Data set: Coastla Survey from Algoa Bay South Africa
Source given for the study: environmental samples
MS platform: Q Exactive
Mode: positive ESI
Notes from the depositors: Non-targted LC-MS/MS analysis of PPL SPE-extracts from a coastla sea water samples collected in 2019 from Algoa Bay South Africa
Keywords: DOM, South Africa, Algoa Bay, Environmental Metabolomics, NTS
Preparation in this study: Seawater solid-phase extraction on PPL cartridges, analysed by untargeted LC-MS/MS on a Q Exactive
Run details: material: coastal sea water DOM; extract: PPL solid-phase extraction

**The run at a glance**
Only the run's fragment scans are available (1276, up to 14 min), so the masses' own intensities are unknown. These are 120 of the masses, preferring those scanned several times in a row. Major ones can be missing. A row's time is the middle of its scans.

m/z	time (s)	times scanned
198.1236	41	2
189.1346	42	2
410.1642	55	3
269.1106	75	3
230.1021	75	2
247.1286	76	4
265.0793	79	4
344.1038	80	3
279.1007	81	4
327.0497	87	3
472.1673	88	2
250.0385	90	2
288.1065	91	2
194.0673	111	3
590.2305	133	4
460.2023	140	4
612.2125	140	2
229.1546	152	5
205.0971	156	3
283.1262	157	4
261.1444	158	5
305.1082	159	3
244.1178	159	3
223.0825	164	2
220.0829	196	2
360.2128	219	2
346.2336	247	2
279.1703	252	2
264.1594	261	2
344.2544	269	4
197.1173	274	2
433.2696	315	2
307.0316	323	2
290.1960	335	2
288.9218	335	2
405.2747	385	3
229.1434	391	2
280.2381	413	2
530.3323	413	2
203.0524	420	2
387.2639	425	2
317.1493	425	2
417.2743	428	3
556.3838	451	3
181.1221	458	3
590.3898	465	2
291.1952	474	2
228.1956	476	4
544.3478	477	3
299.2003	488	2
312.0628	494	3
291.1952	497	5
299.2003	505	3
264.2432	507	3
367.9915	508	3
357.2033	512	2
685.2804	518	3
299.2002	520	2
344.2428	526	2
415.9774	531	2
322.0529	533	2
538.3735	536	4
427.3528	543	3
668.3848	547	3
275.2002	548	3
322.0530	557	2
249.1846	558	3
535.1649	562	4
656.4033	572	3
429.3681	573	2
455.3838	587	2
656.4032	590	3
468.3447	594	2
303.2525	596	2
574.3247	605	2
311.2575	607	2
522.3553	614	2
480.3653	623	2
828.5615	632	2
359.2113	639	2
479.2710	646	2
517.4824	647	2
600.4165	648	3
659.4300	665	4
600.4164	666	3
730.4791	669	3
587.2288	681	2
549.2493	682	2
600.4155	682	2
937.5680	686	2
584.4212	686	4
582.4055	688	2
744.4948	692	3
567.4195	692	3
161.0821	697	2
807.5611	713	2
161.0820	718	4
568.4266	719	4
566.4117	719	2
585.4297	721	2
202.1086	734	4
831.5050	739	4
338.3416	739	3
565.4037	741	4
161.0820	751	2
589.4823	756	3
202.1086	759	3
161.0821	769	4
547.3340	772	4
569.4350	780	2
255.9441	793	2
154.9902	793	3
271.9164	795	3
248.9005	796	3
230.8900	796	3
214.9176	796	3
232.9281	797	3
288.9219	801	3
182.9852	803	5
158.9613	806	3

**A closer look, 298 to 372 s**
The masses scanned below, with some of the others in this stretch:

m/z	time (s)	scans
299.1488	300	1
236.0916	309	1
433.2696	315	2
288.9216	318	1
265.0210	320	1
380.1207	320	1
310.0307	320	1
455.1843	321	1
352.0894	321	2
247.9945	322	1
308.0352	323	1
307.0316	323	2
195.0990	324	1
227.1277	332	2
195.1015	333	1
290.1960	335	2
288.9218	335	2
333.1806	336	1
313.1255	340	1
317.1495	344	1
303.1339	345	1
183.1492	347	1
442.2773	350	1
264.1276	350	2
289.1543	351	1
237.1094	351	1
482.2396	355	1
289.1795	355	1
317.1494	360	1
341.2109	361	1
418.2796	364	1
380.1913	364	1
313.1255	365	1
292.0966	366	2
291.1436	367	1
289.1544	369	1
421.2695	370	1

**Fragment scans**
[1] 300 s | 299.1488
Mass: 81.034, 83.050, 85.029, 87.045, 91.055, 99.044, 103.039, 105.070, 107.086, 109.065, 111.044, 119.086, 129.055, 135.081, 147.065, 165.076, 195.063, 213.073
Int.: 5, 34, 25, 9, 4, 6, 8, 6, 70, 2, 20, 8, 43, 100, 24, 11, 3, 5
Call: Likely formula C15H22O6 ([M+H]+, ion C15H23O6+). Estimated probability 0.95.
Candidates for C15H22O6 [M+H]+, with the chance of each: Cc1ccc(C2OCC(O)C(C(O)C(O)CO)O2)cc1C: 0.14; Cc1ccc(C2OC(CO)C(O)C(C(O)CO)O2)cc1C: 0.11; Cc1ccc(C2OCC(O)C(C(O)C(O)CO)O2)c(C)c1: 0.05; none of these: 0.70
Fragment ions: 81.034 C5H5O+; 83.050 C5H7O+; 85.029 C4H5O2+; 87.045 C4H7O2+; 91.055 C7H7+; 99.044 C5H7O2+; 103.039 C4H7O3+; 105.070 C8H9+; 107.086 C8H11+; 111.044 C6H7O2+; 119.086 C9H11+; 129.055 C6H9O3+; 135.081 C9H11O+; 147.065 C6H11O4+; 165.076 C6H13O5+

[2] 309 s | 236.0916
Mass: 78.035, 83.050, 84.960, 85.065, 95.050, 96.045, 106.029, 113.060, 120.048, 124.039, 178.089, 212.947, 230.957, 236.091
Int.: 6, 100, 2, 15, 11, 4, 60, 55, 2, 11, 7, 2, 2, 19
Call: Composition C12H14NO4+; not identified further. Estimated probability 0.99.
Fragment ions: 78.035 C5H4N+; 83.050 C5H7O+; 85.065 C5H9O+; 95.050 C6H7O+; 106.029 C6H4NO+; 113.060 C6H9O2+; 124.039 C6H6NO2+; 236.091 precursor

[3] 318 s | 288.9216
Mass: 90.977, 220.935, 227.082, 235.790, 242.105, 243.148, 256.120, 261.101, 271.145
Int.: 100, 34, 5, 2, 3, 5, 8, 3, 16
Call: Likely inorganic or metal-containing ion. A better scan would help confirm this. Estimated probability 0.78.

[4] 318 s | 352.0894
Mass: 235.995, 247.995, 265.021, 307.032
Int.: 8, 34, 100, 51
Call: Neutral losses: C2H7N to 307.032.

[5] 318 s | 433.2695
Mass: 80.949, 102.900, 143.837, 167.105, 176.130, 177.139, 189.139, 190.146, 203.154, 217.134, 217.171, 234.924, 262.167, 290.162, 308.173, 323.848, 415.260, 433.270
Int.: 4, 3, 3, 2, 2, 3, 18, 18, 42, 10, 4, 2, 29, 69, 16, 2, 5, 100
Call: Candidate ion formulas, none certain: C24H37N2O5+ 0.95. Top candidate: [M+H]+ of C24H36N2O5. Under C24H37N2O5+: assigned ions: 415.260 C24H35N2O4+, 217.171 C14H21N2+, 217.134 C13H17N2O+, 203.154 C13H19N2+, 189.139 C12H17N2+, 177.139 C11H17N2+.

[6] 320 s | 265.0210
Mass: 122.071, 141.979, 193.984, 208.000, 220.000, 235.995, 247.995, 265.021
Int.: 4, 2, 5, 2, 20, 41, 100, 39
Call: Likely formula C10H8N4OS2 ([M+H]+, ion C10H9N4OS2+). Estimated probability 0.71.
Fragment ions: 193.984 C7H4N3S2+ (C3H5NO lost); 220.000 C9H6N3S2+ (CH3NO lost); 235.995 C9H6N3OS2+ (CH3N lost); 247.995 C10H6N3OS2+ (NH3 lost); 265.021 precursor

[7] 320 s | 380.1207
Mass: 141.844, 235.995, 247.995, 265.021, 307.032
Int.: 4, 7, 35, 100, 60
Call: Unassigned.

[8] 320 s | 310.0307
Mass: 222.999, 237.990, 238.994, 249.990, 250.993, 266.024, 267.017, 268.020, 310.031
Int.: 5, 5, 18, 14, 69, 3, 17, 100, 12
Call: Neutral losses: C2H2O to 268.020. Candidate ion formulas, none certain: C11H8N3O8+ 0.40.

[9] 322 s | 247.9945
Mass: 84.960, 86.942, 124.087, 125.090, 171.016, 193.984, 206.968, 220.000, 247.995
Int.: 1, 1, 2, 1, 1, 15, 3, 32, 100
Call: Appears at about the same time as scan 6, and the two masses fit one molecule, C10H8N4OS2, as [M+H]+ there and [M+H-NH3]+ here. That would make the ion C10H6N3OS2+.
Fragment ions: 193.984 C7H4N3S2+ (C3H2O lost); 220.000 C9H6N3S2+ (CO lost); 247.995 precursor

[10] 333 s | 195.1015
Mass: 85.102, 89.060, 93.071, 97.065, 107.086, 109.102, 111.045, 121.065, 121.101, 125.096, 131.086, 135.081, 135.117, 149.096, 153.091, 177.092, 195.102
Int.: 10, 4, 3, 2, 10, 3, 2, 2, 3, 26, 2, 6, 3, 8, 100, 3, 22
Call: Composition C11H15O3+; not identified further. Estimated probability 1.00.
Fragment ions: 107.086 C8H11+ (C3H4O3 lost); 125.096 C8H13O+ (C3H2O2 lost); 135.081 C9H11O+ (C2H4O2 lost); 149.096 C10H13O+ (CH2O2 lost); 153.091 C9H13O2+ (C2H2O lost); 195.102 precursor

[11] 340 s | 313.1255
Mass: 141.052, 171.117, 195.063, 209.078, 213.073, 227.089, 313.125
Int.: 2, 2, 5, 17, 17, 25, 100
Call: Likely formula C13H22O7 ([M+Na]+, ion C13H22NaO7+). Estimated probability 0.99.
Candidates for C13H22O7 [M+Na]+, with the chance of each: COC(=O)CC(C)OC(=O)CC(C)OC(=O)CC(C)O: 0.13; none of these: 0.87
Fragment ions: 141.052 C5H10NaO3+; 171.117 C13H15+; 195.063 C8H12NaO4+; 209.078 C9H14NaO4+; 213.073 C8H14NaO5+; 227.089 C9H16NaO5+ (C4H6O2 lost); 313.125 precursor

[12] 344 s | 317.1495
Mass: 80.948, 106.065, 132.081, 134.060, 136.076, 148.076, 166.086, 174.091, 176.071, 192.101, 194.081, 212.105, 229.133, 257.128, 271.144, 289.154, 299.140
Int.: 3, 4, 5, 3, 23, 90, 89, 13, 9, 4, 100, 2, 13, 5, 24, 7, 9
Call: Composition C17H21N2O4+; not identified further. Estimated probability 0.99.
Fragment ions: 132.081 C9H10N+; 136.076 C8H10NO+; 148.076 C9H10NO+; 166.086 C9H12NO2+; 174.091 C11H12NO+; 176.071 C10H10NO2+; 192.101 C11H14NO2+; 194.081 C10H12NO3+; 229.133 C14H17N2O+ (C3H4O3 lost); 257.128 C15H17N2O2+ (C2H4O2 lost); 271.144 C16H19N2O2+ (CH2O2 lost); 289.154 C16H21N2O3+ (CO lost); 299.140 C17H19N2O3+ (H2O lost)

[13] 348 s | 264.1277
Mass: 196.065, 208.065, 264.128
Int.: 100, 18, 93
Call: Likely formula C12H17N5S ([M+H]+, ion C12H18N5S+). Estimated probability 0.98. Class: Imidazopyrimidines.
Candidates for C12H17N5S [M+H]+, with the chance of each: CSc1nc(NCC=C(C)C)c2ncn(C)c2n1: 0.50; CSc1nc(NCC=C(C)C)c2c(ncn2C)n1: 0.09; CSc1nc(NCC=C(C)C)c2n[nH]c(C)c2n1: 0.03; none of these: 0.38
Fragment ions: 196.065 C7H10N5S+ (C5H8 lost); 208.065 C8H10N5S+ (C4H8 lost); 264.128 precursor

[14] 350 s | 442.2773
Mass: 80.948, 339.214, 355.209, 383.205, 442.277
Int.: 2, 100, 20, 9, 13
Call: Candidate ion formulas, none certain: C21H41NNaO7+ 0.40; C27H40NO2S+ 0.19.

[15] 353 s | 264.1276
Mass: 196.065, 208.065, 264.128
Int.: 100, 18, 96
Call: Likely formula C12H17N5S ([M+H]+, ion C12H18N5S+). Estimated probability 0.98. Class: Imidazopyrimidines.
Candidates for C12H17N5S [M+H]+, with the chance of each: CSc1nc(NCC=C(C)C)c2ncn(C)c2n1: 0.50; CSc1nc(NCC=C(C)C)c2c(ncn2C)n1: 0.09; CSc1nc(NCC=C(C)C)c2n[nH]c(C)c2n1: 0.03; none of these: 0.38
Fragment ions: 196.065 C7H10N5S+ (C5H8 lost); 208.065 C8H10N5S+ (C4H8 lost); 264.128 precursor

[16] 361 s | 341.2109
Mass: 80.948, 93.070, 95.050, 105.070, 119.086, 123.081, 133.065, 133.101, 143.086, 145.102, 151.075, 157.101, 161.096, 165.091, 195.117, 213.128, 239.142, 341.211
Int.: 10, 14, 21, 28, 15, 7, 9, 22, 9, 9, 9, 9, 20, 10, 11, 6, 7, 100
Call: Composition C22H29O3+; not identified further. Estimated probability 1.00.
Fragment ions: 93.070 C7H9+; 95.050 C6H7O+; 105.070 C8H9+; 119.086 C9H11+; 123.081 C8H11O+; 133.065 C9H9O+; 133.101 C10H13+; 143.086 C11H11+; 145.102 C11H13+; 151.075 C9H11O2+; 157.101 C12H13+; 161.096 C11H13O+; 165.091 C10H13O2+; 195.117 C15H15+; 213.128 C15H17O+; 341.211 precursor

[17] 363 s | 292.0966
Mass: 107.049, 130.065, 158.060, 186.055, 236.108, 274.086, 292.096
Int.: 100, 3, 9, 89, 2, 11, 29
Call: Likely formula C18H13NO3 ([M+H]+, ion C18H14NO3+). Estimated probability 0.77.
Fragment ions: 107.049 C7H7O+; 158.060 C10H8NO+; 186.055 C11H8NO2+; 274.086 C18H12NO2+ (H2O lost); 292.096 precursor

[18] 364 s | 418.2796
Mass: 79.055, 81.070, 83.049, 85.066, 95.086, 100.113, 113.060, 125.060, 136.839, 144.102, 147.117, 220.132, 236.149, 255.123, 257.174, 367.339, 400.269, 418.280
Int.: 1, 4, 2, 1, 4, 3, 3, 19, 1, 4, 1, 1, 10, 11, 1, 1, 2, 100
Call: Tentative composition C21H40NO7+. Estimated probability 0.75.
Fragment ions: 79.055 C6H7+; 81.070 C6H9+; 83.049 C5H7O+; 85.066 C5H9O+; 95.086 C7H11+; 100.113 C6H14N+; 113.060 C6H9O2+; 125.060 C7H9O2+; 144.102 C7H14NO2+; 147.117 C11H15+; 236.149 C10H22NO5+; 257.174 C14H25O4+; 400.269 C21H38NO6+ (H2O lost); 418.280 precursor

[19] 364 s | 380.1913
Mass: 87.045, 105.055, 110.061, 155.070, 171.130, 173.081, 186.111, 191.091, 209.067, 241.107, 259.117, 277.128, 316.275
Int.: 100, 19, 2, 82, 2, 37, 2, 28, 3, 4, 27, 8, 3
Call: Likely CC(O)CC(=O)OC(C)CC(=O)OC(C)CC(=O)OC(C)CC(=O)O (C16H26O9, [M+NH4]+). Estimated probability 0.71. Class: Carboxylic acids and derivatives.
Candidates for C16H26O9 [M+NH4]+, with the chance of each: CC(O)CC(=O)OC(C)CC(=O)OC(C)CC(=O)OC(C)CC(=O)O: 0.71; none of these: 0.29
Fragment ions: 87.045 C4H7O2+; 105.055 C4H9O3+; 155.070 C8H11O3+; 173.081 C8H13O4+; 191.091 C8H15O5+; 259.117 C12H19O6+; 277.128 C12H21O7+

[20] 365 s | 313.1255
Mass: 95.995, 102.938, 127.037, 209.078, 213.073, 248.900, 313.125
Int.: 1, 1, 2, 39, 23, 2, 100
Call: [M+Na]+ of C13H22O7; best candidate, uncertain: COC(=O)CC(C)OC(=O)CC(C)OC(=O)CC(C)O. Estimated probability 0.61.
Candidates for C13H22O7 [M+Na]+, with the chance of each: COC(=O)CC(C)OC(=O)CC(C)OC(=O)CC(C)O: 0.61; none of these: 0.39
Fragment ions: 127.037 C4H8NaO3+; 209.078 C9H14NaO4+; 213.073 C8H14NaO5+; 313.125 precursor

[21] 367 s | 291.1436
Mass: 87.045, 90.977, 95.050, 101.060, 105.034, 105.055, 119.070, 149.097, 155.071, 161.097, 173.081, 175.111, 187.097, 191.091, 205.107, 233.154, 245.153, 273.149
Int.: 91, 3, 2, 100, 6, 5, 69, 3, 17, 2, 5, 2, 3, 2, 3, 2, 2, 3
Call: Comes out with scan 20, and together they fit one molecule, C13H22O7, as [M+Na]+ there and [M+H]+ here. That would make the ion C13H23O7+.
Fragment ions: 87.045 C4H7O2+; 101.060 C5H9O2+; 105.034 C7H5O+; 105.055 C4H9O3+; 119.070 C5H11O3+; 155.071 C8H11O3+; 173.081 C8H13O4+

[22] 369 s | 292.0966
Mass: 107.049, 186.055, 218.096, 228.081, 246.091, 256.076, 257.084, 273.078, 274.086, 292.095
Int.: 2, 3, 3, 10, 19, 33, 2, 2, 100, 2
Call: Likely formula C18H13NO3 ([M+H]+, ion C18H14NO3+). Estimated probability 0.93.
Fragment ions: 228.081 C17H10N+ (CH2O2 + H2O lost); 246.091 C17H12NO+ (CH2O2 lost); 256.076 C18H10NO+ (2 H2O lost); 274.086 C18H12NO2+ (H2O lost); 292.095 precursor

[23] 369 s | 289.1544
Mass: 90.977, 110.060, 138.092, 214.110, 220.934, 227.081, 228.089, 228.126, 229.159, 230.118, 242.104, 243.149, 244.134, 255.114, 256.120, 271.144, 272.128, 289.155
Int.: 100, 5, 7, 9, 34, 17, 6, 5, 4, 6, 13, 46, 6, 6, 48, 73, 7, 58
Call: Composition C16H21N2O3+; not identified further. Estimated probability 0.99.
Fragment ions: 110.060 C6H8NO+; 138.092 C8H12NO+; 227.081 C13H11N2O2+; 230.118 C14H16NO2+ (C2H5NO lost); 243.149 C15H19N2O+ (CH2O2 lost); 244.134 C15H18NO2+ (CH3NO lost); 255.114 C15H15N2O2+; 256.120 C15H16N2O2+•; 271.144 C16H19N2O2+ (H2O lost); 272.128 C16H18NO3+ (NH3 lost); 289.155 precursor

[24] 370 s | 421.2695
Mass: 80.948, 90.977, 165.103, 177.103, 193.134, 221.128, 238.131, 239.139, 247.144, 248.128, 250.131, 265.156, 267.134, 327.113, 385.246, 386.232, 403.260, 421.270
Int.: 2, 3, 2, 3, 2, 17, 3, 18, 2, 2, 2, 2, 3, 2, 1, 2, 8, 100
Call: Tentative composition C23H37N2O5+. Estimated probability 0.71.
Fragment ions: 165.103 C9H13N2O+; 177.103 C10H13N2O+; 193.134 C11H17N2O+; 221.128 C12H17N2O2+; 238.131 C12H18N2O3+•; 239.139 C12H19N2O3+; 247.144 C14H19N2O2+; 248.128 C14H18NO3+; 250.131 C13H18N2O3+•; 265.156 C14H21N2O3+; 267.134 C13H19N2O4+; 386.232 C23H32NO4+ (H2O + NH3 lost); 403.260 C23H35N2O4+ (H2O lost); 421.270 precursor

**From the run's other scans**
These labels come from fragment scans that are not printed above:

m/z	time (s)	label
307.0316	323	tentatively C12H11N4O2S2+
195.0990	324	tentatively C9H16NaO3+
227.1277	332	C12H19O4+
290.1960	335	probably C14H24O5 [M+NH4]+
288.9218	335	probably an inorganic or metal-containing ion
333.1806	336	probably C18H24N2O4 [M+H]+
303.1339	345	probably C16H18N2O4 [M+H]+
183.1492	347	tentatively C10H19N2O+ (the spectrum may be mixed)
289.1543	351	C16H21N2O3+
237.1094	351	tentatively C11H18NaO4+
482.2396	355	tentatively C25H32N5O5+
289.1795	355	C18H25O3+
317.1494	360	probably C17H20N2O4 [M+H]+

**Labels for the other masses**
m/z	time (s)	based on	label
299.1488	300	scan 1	probably C15H22O6 [M+H]+
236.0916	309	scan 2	C12H14NO4+
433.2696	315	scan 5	unknown
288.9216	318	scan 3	probably an inorganic or metal-containing ion
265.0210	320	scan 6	probably C10H8N4OS2 [M+H]+
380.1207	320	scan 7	unknown
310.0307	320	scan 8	unknown
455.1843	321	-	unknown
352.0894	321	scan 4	unknown
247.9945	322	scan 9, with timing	probably [M+H-NH3]+ of the molecule that gives 265.0210 (C10H8N4OS2)
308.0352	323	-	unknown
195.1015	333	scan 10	C11H15O3+
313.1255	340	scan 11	probably C13H22O7 [M+Na]+
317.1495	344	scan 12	C17H21N2O4+
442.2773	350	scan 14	unknown
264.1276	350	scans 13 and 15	probably C12H17N5S [M+H]+
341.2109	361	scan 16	C22H29O3+
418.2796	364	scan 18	tentatively C21H40NO7+
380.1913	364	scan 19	likely CC(O)CC(=O)OC(C)CC(=O)OC(C)CC(=O)OC(C)CC(=O)O, C16H26O9 [M+NH4]+
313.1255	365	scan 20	tentatively COC(=O)CC(C)OC(=O)CC(C)OC(=O)CC(C)O, C13H22O7 [M+Na]+
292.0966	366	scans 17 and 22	probably C18H13NO3 [M+H]+
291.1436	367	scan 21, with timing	probably [M+H]+ of the molecule that gives 313.1255 (tentatively COC(=O)CC(C)OC(=O)CC(C)OC(=O)CC(C)O)
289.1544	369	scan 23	C16H21N2O3+
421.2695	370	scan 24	tentatively C23H37N2O5+

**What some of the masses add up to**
- At 320 s, 2 masses probably come from one molecule, C10H8N4OS2: 265.0210 [M+H]+ and 247.9945 [M+H-NH3]+.
- At 365 s, 2 masses probably come from one molecule, tentatively COC(=O)CC(C)OC(=O)CC(C)OC(=O)CC(C)O (C13H22O7): 313.1255 [M+Na]+ and 291.1436 [M+H]+.